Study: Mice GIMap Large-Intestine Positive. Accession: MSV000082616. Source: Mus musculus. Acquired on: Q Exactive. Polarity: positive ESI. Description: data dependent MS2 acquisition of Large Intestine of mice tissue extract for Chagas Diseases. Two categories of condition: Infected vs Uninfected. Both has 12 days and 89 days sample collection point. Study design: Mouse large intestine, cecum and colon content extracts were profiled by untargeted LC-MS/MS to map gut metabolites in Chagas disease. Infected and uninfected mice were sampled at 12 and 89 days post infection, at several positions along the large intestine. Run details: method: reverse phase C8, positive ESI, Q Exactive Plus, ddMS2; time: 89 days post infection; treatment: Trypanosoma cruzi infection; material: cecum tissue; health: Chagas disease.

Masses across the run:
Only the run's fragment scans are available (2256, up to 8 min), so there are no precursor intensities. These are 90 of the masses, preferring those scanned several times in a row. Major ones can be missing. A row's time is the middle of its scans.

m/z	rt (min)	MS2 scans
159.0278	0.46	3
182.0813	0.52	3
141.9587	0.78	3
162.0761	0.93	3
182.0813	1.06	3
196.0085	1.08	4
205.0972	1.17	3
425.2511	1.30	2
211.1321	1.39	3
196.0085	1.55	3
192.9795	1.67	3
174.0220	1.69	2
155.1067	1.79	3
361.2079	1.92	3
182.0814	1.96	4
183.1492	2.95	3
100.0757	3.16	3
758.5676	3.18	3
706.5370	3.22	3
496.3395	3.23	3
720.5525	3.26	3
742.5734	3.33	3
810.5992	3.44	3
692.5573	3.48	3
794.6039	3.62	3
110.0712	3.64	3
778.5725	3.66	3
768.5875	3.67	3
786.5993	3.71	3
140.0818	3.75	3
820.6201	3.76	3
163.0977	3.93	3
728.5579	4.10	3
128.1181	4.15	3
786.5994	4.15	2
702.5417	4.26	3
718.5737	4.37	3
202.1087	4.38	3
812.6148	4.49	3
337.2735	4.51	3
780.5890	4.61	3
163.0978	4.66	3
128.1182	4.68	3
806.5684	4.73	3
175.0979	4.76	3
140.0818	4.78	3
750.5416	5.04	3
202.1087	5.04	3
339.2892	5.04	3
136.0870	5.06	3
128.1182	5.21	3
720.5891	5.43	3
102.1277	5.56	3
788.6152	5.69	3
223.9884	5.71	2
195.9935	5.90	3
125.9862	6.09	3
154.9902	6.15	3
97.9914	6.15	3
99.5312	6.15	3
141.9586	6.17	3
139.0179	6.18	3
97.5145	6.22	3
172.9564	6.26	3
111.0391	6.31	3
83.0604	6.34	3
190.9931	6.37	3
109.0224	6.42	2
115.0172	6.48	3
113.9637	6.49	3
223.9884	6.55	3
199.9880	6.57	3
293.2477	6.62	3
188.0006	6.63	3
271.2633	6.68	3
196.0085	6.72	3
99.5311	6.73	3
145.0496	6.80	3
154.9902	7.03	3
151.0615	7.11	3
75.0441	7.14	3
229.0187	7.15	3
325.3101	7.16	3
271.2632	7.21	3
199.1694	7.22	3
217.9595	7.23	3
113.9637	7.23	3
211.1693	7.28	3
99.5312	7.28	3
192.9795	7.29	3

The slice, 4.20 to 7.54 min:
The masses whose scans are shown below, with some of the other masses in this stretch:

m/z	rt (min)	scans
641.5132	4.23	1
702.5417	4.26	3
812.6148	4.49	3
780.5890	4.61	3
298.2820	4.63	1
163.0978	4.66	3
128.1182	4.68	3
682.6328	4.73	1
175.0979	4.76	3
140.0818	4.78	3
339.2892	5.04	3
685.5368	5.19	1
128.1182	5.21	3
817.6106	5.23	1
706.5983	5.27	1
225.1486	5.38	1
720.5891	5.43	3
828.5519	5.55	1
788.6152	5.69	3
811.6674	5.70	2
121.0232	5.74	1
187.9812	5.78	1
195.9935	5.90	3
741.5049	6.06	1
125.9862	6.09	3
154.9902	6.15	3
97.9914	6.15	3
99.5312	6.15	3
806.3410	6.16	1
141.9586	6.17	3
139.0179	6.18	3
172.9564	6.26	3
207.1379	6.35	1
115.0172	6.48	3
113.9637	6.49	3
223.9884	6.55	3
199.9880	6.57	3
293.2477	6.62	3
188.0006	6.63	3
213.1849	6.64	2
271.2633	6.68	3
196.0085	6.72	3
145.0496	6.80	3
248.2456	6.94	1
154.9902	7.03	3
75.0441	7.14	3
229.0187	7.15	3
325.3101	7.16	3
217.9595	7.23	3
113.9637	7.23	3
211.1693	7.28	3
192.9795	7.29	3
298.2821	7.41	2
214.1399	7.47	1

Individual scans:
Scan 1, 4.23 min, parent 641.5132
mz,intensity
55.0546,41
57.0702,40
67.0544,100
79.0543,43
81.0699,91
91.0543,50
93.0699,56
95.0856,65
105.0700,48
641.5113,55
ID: Ion formula probably C41H69O5+. Estimated probability 0.69.
Assigned peaks:
m/z 55.0546 C4H7+
m/z 57.0702 C4H9+
m/z 67.0544 C5H7+
m/z 79.0543 C6H7+
m/z 81.0699 C6H9+
m/z 91.0543 C7H7+
m/z 93.0699 C7H9+
m/z 95.0856 C7H11+
m/z 105.0700 C8H9+
m/z 641.5113 precursor

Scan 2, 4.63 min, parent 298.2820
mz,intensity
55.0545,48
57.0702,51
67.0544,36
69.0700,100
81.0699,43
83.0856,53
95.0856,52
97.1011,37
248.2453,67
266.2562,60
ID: A weak lead: FA 18:1 methyl ester, C19H36O2, [M+H]+. The selected precursor is its M+1 isotope peak. Estimated probability 0.59.

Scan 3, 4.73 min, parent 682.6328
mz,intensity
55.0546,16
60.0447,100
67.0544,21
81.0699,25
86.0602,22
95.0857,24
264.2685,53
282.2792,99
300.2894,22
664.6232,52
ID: A weak lead: Cer 42:1;O4, C42H83NO5, [M+H]+. Estimated probability 0.52.
Assigned peaks:
m/z 55.0546 C4H7+
m/z 60.0447 C2H6NO+
m/z 67.0544 C5H7+
m/z 81.0699 C6H9+
m/z 86.0602 C4H8NO+
m/z 95.0857 C7H11+
m/z 264.2685 C18H34N+
m/z 282.2792 C18H36NO+
m/z 300.2894 C18H38NO2+
m/z 664.6232 C42H82NO4+ loss of H2O

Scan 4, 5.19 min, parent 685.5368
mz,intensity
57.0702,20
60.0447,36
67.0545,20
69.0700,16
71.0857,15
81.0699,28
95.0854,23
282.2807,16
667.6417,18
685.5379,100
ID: The ion is C41H74NaO6+. Estimated probability 0.98. Class: Glycerolipids. Another ion of the same compound would help confirm this.
Assigned peaks:
m/z 57.0702 C4H9+
m/z 67.0545 C5H7+
m/z 69.0700 C5H9+
m/z 71.0857 C5H11+
m/z 81.0699 C6H9+
m/z 95.0854 C7H11+
m/z 685.5379 precursor

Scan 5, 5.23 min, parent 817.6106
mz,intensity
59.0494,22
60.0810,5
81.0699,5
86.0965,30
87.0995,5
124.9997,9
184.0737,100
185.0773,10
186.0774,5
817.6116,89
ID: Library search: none. Formula: undetermined. Small ions: 86.0965 C5H12N+, 81.0699 C6H9+, 60.0810 C3H10N+, 59.0494 C3H7O+.

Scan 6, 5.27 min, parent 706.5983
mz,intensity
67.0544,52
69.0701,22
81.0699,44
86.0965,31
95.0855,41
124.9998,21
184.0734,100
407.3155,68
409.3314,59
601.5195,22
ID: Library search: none. Formula: undetermined. Small ions: 95.0855 C7H11+, 86.0965 C5H12N+, 81.0699 C6H9+, 69.0701 C5H9+, 67.0544 C5H7+.

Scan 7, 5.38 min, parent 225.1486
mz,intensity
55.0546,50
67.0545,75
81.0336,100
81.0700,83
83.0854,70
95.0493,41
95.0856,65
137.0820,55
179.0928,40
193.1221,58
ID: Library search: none. Formula: undetermined. Precursor loses CH4O to 193.1221. Small ions: 95.0856 C7H11+, 95.0493 C6H7O+, 83.0854 C6H11+, 81.0700 C6H9+, 81.0336 C5H5O+, 67.0545 C5H7+, 55.0546 C4H7+.

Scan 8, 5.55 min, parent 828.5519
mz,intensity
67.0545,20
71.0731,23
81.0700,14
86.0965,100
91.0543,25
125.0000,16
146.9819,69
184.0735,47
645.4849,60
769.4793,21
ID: C46H80NNaO8P+; most likely C46H80NO8P as [M+Na]+. No structure assigned. Estimated probability 0.84. Class: Glycerophospholipids.
Assigned peaks:
m/z 67.0545 C5H7+
m/z 81.0700 C6H9+
m/z 86.0965 C5H12N+
m/z 91.0543 C7H7+
m/z 146.9819 C2H5NaO4P+
m/z 769.4793 C43H71NaO8P+ loss of C3H9N

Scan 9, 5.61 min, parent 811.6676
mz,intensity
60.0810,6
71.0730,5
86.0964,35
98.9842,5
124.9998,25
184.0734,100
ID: Likely the lipid SM 42:3;O2 (C47H91N2O6P, [M+H]+). Estimated probability 0.78.
Assigned peaks:
m/z 60.0810 C3H10N+
m/z 86.0964 C5H12N+
m/z 98.9842 H4O4P+
m/z 124.9998 C2H6O4P+
m/z 184.0734 C5H15NO4P+

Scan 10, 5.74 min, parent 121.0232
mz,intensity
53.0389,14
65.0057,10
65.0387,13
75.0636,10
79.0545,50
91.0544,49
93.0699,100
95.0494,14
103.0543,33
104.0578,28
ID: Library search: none. Formula: undetermined.

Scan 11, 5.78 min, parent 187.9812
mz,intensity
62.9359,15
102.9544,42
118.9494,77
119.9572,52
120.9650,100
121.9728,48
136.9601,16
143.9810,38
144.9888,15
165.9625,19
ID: Reads as inorganic or metal-containing ion. Estimated probability 0.80.

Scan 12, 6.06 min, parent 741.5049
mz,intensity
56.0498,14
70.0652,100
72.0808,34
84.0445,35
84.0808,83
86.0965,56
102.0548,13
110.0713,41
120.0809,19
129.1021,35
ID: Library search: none. Tentative formulas, best first: C43H69N2O8+, score 0.24. Small ions: 129.1021 C6H13N2O+, 120.0809 C8H10N+, 110.0713 C5H8N3+, 102.0548 C4H8NO2+, 86.0965 C5H12N+, 84.0808 C5H10N+, 84.0445 C4H6NO+, 72.0808 C4H10N+, 70.0652 C4H8N+, 56.0498 C3H6N+.

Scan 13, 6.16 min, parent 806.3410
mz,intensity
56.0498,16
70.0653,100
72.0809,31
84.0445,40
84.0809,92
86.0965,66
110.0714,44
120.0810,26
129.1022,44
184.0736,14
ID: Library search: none. Formula: undetermined. Small ions: 129.1022 C6H13N2O+, 120.0810 C8H10N+, 110.0714 C5H8N3+, 86.0965 C5H12N+, 84.0809 C5H10N+, 84.0445 C4H6NO+, 72.0809 C4H10N+, 70.0653 C4H8N+, 56.0498 C3H6N+.

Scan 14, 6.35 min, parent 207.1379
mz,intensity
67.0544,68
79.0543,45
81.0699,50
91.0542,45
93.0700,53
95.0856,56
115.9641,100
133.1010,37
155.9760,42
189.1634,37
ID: The ion is C13H19O2+. Estimated probability 0.99.
Assigned peaks:
m/z 67.0544 C5H7+ loss of C8H12O2
m/z 79.0543 C6H7+ loss of C7H12O2
m/z 81.0699 C6H9+ loss of C7H10O2
m/z 91.0542 C7H7+ loss of C6H12O2
m/z 93.0700 C7H9+ loss of C6H10O2
m/z 95.0856 C7H11+ loss of C6H8O2
m/z 133.1010 C10H13+ loss of C3H6O2

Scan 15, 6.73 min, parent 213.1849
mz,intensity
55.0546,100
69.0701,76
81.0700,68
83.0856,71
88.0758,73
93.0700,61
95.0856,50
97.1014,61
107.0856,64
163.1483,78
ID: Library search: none. Formula: undetermined. Small ions: 97.1014 C7H13+, 95.0856 C7H11+, 83.0856 C6H11+, 81.0700 C6H9+, 69.0701 C5H9+, 55.0546 C4H7+.

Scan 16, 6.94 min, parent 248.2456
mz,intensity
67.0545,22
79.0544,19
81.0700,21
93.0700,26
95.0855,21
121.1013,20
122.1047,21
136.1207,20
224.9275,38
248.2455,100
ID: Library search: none. Formula: undetermined.

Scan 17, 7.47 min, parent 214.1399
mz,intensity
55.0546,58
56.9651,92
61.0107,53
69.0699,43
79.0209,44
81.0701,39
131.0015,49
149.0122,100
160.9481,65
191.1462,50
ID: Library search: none. Formula: undetermined.

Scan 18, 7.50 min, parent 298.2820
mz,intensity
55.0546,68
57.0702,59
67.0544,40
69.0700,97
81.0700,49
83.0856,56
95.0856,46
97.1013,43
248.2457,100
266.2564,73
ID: The ion is C19H37O2+. Estimated probability 0.97. Class: Fatty Acyls. The selected precursor is its M+1 isotope peak.

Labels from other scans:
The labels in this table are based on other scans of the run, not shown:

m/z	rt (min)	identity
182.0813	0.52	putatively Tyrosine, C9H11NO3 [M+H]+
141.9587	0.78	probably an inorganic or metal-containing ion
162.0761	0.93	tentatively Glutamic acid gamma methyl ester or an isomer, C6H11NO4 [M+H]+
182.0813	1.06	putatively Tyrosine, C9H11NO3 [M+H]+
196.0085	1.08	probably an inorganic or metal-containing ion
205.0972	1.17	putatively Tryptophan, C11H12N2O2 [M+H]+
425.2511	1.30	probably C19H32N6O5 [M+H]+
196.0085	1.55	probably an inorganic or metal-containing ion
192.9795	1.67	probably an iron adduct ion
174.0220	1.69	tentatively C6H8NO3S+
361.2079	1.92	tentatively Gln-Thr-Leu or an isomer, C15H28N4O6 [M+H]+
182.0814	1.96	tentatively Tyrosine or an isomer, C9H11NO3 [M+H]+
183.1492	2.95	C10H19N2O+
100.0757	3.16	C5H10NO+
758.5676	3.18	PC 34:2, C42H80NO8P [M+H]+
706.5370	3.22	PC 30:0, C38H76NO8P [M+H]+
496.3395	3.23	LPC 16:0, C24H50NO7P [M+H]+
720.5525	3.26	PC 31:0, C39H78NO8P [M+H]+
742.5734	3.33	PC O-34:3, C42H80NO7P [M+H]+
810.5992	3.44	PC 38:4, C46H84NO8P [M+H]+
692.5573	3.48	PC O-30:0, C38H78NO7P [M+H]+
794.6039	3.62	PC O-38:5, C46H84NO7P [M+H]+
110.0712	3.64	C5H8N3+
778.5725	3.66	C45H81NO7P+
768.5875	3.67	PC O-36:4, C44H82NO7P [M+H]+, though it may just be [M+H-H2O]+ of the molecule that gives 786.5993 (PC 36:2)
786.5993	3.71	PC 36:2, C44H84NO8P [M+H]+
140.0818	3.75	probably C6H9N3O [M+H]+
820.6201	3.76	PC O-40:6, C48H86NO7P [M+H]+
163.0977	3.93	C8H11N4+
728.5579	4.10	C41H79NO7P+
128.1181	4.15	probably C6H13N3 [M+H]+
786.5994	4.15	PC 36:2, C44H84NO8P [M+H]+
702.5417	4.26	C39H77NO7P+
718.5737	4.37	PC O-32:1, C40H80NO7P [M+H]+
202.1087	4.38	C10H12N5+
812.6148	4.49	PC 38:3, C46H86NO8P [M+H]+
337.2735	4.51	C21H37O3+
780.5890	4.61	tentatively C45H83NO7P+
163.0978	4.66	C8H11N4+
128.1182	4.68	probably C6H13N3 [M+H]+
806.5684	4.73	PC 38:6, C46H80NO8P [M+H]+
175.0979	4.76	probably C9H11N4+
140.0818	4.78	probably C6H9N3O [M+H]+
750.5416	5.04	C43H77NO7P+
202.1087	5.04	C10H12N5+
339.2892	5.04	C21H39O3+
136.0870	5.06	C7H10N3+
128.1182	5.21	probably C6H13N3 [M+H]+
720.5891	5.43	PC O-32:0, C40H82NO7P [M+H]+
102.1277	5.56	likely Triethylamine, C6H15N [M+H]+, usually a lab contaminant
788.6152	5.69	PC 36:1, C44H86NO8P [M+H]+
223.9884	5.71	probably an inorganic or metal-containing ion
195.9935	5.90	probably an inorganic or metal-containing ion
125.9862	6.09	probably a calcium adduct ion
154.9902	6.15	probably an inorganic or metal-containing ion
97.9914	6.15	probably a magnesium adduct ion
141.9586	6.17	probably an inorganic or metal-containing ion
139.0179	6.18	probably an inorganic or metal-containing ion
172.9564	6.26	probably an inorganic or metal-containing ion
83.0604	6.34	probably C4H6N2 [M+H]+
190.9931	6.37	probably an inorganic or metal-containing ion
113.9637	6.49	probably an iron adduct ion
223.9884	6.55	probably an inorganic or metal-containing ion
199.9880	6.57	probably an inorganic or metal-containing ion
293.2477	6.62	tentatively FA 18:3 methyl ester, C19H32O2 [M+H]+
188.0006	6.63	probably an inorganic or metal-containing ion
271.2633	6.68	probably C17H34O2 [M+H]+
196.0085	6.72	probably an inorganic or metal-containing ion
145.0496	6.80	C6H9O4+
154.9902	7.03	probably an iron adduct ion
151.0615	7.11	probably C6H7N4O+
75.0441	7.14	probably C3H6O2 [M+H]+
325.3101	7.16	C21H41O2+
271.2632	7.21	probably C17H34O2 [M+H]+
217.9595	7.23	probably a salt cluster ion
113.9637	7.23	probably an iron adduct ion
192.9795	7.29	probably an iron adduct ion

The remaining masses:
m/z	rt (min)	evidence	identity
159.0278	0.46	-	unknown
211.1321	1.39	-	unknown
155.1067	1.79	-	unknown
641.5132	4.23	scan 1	tentatively C41H69O5+
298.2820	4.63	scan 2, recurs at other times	perhaps an isotope peak of C19H37O2+ (perhaps background, or a peak's tail)
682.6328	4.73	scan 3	tentatively Cer 42:1;O4, C42H83NO5 [M+H]+
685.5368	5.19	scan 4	probably C41H74NaO6+
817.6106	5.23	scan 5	unknown
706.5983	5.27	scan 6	unknown
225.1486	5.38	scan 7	unknown
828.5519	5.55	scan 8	probably C46H80NO8P [M+Na]+
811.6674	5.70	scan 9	likely SM 42:3;O2, C47H91N2O6P [M+H]+
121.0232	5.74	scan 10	unknown
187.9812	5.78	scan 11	probably an inorganic or metal-containing ion
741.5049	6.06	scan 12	unknown
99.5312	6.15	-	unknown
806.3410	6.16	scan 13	unknown
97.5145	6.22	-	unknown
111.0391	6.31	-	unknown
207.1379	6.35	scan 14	C13H19O2+
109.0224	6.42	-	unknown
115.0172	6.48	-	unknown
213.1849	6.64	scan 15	unknown
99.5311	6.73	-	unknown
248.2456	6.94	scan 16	unknown
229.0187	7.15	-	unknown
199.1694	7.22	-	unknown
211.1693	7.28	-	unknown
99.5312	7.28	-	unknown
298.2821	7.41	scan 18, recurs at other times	perhaps an isotope peak of C19H37O2+ (perhaps background, or a peak's tail)
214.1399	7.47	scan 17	unknown